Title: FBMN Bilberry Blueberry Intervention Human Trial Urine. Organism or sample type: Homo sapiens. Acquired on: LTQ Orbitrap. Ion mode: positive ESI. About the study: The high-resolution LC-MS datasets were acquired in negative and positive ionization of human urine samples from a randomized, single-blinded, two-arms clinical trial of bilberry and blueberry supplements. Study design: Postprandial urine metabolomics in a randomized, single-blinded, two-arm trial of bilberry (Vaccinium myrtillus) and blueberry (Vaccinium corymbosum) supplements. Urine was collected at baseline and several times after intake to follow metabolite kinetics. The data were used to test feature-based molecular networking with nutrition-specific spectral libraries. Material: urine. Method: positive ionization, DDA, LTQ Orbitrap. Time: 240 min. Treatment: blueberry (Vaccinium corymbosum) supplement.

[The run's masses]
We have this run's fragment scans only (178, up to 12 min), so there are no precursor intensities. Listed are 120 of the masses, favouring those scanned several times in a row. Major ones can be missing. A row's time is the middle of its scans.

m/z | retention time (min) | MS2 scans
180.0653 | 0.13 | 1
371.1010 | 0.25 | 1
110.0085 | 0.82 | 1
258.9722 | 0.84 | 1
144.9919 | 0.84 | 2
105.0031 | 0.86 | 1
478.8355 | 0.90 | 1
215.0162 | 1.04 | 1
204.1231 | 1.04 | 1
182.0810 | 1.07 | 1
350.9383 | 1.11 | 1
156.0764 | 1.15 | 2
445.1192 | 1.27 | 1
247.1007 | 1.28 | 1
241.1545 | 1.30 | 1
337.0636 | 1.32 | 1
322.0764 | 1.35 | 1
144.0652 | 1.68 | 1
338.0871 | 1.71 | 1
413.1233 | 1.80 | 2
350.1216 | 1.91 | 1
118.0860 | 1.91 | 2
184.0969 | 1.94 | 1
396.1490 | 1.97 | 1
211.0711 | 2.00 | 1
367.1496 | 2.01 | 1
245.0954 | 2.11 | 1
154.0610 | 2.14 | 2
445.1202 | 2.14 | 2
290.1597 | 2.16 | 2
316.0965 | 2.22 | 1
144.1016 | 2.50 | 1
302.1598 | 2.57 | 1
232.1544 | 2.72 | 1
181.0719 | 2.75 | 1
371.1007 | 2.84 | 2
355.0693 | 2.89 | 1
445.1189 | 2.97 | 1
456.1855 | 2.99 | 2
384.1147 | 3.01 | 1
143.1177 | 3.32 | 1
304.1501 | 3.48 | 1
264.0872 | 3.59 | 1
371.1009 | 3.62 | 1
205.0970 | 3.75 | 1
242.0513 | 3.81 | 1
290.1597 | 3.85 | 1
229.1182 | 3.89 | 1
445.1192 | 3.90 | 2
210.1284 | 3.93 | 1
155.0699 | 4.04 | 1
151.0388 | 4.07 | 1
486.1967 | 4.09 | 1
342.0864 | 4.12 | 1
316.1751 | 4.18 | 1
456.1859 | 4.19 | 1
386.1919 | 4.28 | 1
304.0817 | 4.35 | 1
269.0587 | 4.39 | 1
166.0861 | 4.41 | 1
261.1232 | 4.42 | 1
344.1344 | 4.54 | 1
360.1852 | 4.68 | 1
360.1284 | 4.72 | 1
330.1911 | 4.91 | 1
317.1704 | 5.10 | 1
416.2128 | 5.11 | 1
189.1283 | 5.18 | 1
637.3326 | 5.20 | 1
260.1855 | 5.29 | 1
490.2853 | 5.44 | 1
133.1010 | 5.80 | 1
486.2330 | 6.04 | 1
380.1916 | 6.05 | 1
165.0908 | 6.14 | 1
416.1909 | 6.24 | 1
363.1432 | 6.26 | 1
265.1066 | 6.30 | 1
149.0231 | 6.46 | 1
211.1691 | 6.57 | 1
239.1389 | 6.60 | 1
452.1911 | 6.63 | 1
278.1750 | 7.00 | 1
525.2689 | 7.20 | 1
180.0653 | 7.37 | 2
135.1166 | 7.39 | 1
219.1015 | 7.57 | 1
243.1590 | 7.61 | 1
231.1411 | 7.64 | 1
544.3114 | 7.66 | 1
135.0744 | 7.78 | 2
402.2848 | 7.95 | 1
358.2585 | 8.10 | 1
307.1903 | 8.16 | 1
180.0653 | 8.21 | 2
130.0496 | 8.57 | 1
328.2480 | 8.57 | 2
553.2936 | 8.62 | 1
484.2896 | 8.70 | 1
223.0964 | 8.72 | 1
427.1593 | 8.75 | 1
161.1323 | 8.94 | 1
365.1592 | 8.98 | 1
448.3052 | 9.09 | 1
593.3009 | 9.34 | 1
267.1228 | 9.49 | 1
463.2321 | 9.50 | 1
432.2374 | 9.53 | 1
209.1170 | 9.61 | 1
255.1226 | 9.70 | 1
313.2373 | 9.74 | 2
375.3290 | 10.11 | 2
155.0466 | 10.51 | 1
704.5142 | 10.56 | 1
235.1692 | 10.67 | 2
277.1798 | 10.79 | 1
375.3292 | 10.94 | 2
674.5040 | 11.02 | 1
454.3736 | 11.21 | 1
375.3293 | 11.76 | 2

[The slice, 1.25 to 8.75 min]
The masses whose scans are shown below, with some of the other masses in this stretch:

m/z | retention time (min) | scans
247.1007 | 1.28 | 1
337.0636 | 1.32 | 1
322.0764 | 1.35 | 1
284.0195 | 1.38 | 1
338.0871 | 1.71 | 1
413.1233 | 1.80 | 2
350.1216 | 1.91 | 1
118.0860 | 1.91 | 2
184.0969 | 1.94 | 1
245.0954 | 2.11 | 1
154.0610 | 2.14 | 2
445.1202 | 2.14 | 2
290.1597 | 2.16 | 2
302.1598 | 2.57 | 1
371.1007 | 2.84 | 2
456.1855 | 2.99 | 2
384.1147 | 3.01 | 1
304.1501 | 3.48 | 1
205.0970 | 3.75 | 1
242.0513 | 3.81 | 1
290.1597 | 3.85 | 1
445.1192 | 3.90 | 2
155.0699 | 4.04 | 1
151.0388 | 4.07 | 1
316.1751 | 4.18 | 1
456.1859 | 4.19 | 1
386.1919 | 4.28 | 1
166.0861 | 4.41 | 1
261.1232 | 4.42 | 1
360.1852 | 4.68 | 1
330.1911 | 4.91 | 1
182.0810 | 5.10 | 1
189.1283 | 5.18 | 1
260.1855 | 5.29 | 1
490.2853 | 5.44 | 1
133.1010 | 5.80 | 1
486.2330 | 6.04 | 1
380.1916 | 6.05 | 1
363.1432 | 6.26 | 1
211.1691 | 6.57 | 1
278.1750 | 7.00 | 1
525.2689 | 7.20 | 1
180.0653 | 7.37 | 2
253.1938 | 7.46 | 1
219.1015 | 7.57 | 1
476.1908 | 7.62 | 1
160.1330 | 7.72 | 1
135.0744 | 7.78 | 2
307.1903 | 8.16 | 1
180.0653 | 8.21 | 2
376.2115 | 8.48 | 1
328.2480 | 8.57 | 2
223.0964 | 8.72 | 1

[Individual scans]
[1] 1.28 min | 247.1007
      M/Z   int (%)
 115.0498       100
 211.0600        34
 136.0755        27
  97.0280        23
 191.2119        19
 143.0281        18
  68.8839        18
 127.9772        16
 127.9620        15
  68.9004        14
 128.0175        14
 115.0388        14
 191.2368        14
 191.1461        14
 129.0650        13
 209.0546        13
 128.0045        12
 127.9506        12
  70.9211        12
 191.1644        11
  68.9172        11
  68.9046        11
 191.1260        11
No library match. Formula: undetermined.

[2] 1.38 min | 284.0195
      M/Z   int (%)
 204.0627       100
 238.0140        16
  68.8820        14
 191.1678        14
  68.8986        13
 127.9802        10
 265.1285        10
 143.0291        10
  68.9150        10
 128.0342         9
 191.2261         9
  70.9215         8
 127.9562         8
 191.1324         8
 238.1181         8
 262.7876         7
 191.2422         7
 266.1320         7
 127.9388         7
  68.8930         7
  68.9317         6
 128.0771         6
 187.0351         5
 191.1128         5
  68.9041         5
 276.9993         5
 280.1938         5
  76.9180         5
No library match. Formula: undetermined. Mass differences fit CH2O2 to 238.0140, SO3 to 204.0627.

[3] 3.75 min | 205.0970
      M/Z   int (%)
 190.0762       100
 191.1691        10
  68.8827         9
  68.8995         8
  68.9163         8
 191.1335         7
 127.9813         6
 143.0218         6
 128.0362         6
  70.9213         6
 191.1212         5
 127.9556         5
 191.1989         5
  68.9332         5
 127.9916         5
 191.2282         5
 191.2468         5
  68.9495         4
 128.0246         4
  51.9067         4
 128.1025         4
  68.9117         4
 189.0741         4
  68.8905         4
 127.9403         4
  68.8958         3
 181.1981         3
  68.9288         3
C11H13N2O2+; most likely C11H12N2O2 as [M+H]+. No structure assigned. Some main peaks are unassigned, so the spectrum may be mixed.

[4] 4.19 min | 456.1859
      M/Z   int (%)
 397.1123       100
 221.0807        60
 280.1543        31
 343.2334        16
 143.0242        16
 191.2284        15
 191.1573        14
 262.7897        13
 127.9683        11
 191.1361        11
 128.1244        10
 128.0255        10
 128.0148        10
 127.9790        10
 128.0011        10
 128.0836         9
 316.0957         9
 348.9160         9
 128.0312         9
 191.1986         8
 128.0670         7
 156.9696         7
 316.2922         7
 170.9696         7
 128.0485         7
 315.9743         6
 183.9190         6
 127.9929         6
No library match. Formula: undetermined. Mass differences fit C3H9N to 397.1123, C6H8O6 to 280.1543.

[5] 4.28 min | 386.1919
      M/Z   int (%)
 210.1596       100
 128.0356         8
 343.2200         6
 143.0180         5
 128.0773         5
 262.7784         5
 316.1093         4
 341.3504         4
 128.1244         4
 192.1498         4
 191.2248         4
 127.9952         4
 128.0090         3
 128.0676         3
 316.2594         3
Ion formula probably C17H28N3O7+. Class: Organooxygen compounds.
Fragment ions: 210.1596: C11H20N3O+

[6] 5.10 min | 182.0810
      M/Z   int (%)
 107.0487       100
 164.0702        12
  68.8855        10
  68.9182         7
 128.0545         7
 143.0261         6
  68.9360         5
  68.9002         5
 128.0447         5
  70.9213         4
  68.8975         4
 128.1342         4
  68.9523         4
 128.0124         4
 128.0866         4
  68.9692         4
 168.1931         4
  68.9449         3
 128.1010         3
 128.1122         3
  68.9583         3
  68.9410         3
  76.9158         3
C9H12NO3+; most likely C9H11NO3 as [M+H]+. No structure assigned.
Fragment ions: 107.0487: C7H7O+ (loss of C2H5NO2) | 164.0702: C9H10NO2+ (loss of H2O)

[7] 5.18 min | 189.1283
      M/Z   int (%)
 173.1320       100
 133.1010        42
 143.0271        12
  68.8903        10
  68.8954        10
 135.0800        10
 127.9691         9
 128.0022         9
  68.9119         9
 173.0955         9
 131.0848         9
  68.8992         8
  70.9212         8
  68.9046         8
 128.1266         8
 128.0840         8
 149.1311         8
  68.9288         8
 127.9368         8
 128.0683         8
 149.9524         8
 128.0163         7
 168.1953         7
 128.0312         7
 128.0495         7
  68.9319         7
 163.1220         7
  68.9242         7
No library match. Formula: undetermined.

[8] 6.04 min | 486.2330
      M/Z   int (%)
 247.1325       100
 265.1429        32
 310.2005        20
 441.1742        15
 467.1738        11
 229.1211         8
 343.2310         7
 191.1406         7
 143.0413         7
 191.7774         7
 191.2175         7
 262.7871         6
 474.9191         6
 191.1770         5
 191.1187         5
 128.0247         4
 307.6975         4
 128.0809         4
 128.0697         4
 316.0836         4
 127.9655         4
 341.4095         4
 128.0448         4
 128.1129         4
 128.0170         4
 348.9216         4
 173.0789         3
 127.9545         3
Ion formula C23H36NO10+; adduct and structure open.
Fragment ions: 229.1211: C15H17O2+ | 247.1325: C15H19O3+ | 265.1429: C15H21O4+ | 310.2005: C17H28NO4+ | 441.1742: C21H29O10+ (loss of C2H7N)

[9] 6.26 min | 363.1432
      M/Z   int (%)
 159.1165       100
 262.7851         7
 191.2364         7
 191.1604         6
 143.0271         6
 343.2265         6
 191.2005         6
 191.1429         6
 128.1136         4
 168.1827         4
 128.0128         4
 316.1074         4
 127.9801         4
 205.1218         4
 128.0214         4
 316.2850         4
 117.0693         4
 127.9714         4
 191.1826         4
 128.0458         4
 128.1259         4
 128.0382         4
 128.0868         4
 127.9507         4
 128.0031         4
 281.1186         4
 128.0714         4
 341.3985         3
Ion formula probably C19H23O7+.
Fragment ions: 117.0693: C9H9+ | 159.1165: C12H15+ | 191.1429: C13H19O+ | 205.1218: C13H17O2+

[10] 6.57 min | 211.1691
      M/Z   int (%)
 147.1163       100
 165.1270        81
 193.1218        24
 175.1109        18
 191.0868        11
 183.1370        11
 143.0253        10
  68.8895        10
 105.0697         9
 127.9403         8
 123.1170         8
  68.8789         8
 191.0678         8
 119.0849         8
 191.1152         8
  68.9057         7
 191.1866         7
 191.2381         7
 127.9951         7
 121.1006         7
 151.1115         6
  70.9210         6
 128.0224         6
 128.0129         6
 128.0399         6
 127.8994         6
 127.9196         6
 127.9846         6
Ion formula C13H23O2+; adduct and structure open.
Fragment ions: 105.0697: C8H9+ | 121.1006: C9H13+ (loss of C4H10O2) | 123.1170: C9H15+ (loss of C4H8O2) | 147.1163: C11H15+ | 151.1115: C10H15O+ (loss of C3H8O) | 165.1270: C11H17O+ (loss of C2H6O) | 183.1370: C11H19O2+ (loss of C2H4)

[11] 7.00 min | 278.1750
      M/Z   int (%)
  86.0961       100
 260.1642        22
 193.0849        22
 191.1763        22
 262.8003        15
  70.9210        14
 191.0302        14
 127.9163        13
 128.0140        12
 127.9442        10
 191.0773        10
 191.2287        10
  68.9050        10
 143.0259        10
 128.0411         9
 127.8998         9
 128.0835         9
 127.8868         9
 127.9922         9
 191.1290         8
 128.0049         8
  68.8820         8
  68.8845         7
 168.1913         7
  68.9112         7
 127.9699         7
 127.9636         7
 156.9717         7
Ion formula C16H24NO3+; adduct and structure open.
Fragment ions: 86.0961: C5H12N+ | 193.0849: C11H13O3+ (loss of C5H11N) | 260.1642: C16H22NO2+ (loss of H2O)

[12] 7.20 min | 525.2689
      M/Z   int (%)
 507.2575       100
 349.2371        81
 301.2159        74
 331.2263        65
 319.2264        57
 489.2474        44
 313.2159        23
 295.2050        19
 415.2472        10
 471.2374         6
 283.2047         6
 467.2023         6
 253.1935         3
Ion formula C27H41O10+; adduct and structure open. Class: Steroids and steroid derivatives.
Fragment ions: 283.2047: C20H27O+ | 295.2050: C21H27O+ | 301.2159: C20H29O2+ | 313.2159: C21H29O2+ | 319.2264: C20H31O3+ | 331.2263: C21H31O3+ | 349.2371: C21H33O4+ | 415.2472: C25H35O5+ | 471.2374: C27H35O7+ (loss of 3 H2O) | 489.2474: C27H37O8+ (loss of 2 H2O) | 507.2575: C27H39O9+ (loss of H2O)

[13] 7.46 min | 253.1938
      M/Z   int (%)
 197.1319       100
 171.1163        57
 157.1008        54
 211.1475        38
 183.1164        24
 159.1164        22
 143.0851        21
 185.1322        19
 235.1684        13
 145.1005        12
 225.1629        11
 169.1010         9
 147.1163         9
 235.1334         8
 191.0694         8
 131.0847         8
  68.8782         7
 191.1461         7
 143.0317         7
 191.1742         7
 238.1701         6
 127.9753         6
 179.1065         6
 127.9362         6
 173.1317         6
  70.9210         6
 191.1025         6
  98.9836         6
Ion formula C19H25+; adduct and structure open.
Fragment ions: 131.0847: C10H11+ | 143.0851: C11H11+ | 145.1005: C11H13+ | 147.1163: C11H15+ | 157.1008: C12H13+ (loss of C7H12) | 159.1164: C12H15+ (loss of C7H10) | 169.1010: C13H13+ (loss of C6H12) | 171.1163: C13H15+ (loss of C6H10) | 173.1317: C13H17+ (loss of C6H8) | 183.1164: C14H15+ (loss of C5H10) | 185.1322: C14H17+ (loss of C5H8) | 197.1319: C15H17+ (loss of C4H8) | 211.1475: C16H19+ (loss of C3H6) | 225.1629: C17H21+ (loss of C2H4)

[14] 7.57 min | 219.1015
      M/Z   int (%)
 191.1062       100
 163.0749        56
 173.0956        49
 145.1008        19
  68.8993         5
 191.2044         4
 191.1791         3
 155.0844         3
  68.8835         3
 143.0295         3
Ion formula C13H15O3+; adduct and structure open. Class: Phenylpropanoic acids.
Fragment ions: 145.1008: C11H13+ (loss of C2H2O3) | 163.0749: C10H11O2+ (loss of C3H4O) | 173.0956: C12H13O+ (loss of CH2O2) | 191.1062: C12H15O2+ (loss of CO)

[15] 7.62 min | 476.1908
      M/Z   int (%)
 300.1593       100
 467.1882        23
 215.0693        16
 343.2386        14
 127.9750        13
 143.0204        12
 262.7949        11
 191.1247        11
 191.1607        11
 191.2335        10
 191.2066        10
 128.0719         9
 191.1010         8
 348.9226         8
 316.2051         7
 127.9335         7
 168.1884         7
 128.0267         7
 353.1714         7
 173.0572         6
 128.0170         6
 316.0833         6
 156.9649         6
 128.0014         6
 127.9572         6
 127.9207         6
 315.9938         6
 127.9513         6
Ion formula C24H30NO9+; adduct and structure open.
Fragment ions: 215.0693: C13H11O3+ | 300.1593: C18H22NO3+

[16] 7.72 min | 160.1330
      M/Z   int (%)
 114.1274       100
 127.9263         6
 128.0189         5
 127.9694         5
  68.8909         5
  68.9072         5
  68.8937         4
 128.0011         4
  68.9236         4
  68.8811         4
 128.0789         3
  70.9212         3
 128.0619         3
Ion formula C8H18NO2+; adduct and structure open. Class: Carboxylic acids and derivatives.
Fragment ions: 114.1274: C7H16N+ (loss of CH2O2)

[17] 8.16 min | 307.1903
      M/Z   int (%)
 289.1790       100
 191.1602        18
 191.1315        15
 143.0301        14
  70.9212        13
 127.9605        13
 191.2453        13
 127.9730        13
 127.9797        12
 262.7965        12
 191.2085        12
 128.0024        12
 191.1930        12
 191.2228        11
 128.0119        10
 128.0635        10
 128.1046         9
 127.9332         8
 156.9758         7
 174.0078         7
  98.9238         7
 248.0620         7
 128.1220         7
Ion formula probably C18H27O4+. Some main peaks are unassigned, so the spectrum may be mixed.

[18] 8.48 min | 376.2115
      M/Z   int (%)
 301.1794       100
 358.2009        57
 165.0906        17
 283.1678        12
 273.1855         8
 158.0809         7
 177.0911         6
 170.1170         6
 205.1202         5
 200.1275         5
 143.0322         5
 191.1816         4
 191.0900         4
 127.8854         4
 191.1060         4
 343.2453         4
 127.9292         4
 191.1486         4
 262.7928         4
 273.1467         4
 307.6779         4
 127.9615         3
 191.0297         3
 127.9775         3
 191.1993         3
C21H30NO5+; most likely C21H29NO5 as [M+H]+. No structure assigned.
Fragment ions: 158.0809: C7H12NO3+ | 165.0906: C10H13O2+ | 170.1170: C9H16NO2+ | 177.0911: C11H13O2+ | 191.0900: C8H15O5+ | 191.1060: C12H15O2+ | 200.1275: C10H18NO3+ | 283.1678: C19H23O2+ (loss of C2H7NO3) | 301.1794: C19H25O3+ (loss of C2H5NO2) | 358.2009: C21H28NO4+ (loss of H2O)

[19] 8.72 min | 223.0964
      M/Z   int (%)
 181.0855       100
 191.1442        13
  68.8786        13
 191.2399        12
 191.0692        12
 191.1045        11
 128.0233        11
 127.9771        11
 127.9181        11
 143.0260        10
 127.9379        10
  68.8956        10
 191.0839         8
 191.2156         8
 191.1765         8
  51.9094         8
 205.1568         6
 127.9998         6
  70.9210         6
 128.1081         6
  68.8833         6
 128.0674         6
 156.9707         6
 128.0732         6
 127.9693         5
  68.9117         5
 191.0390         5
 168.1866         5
Ion formula C12H15O4+; adduct and structure open.
Fragment ions: 181.0855: C10H13O3+ (loss of C2H2O) | 191.0692: C11H11O3+ (loss of CH4O)

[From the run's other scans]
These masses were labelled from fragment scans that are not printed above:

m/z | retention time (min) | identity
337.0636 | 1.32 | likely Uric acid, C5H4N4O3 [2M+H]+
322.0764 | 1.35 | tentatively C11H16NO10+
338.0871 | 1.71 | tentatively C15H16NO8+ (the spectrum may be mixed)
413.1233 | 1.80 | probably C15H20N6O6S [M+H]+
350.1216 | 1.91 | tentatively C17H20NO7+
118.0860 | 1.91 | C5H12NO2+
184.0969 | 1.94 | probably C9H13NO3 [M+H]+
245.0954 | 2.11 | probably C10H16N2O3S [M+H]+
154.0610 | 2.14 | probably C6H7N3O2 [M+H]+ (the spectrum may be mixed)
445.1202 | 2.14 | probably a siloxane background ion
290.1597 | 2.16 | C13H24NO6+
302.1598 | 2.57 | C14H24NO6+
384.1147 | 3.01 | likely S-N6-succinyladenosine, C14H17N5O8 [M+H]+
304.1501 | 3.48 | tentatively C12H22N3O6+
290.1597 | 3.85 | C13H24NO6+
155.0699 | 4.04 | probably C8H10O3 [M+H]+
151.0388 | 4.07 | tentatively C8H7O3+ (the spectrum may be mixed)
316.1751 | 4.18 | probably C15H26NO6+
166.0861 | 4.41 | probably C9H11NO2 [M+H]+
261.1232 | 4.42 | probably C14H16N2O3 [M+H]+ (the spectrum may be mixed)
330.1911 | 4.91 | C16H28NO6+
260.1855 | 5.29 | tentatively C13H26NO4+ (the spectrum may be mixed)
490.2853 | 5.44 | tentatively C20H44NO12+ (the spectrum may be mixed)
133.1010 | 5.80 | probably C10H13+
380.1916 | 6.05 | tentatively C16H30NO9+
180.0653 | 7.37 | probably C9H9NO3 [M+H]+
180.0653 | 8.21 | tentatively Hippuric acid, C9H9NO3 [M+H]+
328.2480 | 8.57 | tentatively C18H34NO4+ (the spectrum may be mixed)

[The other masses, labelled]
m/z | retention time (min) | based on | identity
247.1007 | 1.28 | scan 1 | unlabelled
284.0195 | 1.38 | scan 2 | unlabelled
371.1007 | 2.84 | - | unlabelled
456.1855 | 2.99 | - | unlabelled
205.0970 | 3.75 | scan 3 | probably C11H12N2O2 [M+H]+ (the spectrum may be mixed)
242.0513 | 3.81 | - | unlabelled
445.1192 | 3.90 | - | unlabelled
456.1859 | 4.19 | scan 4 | unlabelled
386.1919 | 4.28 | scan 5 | tentatively C17H28N3O7+
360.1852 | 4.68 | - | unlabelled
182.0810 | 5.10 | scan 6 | probably C9H11NO3 [M+H]+
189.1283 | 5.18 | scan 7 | unlabelled
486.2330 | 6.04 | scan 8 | C23H36NO10+
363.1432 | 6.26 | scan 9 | tentatively C19H23O7+
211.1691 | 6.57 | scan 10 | C13H23O2+
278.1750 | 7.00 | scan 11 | C16H24NO3+
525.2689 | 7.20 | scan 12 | C27H41O10+
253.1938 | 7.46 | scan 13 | C19H25+
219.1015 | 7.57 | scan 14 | C13H15O3+
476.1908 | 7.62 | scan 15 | C24H30NO9+
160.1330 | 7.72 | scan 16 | C8H18NO2+
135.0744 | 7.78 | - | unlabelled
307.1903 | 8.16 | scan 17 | tentatively C18H27O4+ (the spectrum may be mixed)
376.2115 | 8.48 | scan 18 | probably C21H29NO5 [M+H]+
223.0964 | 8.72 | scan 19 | C12H15O4+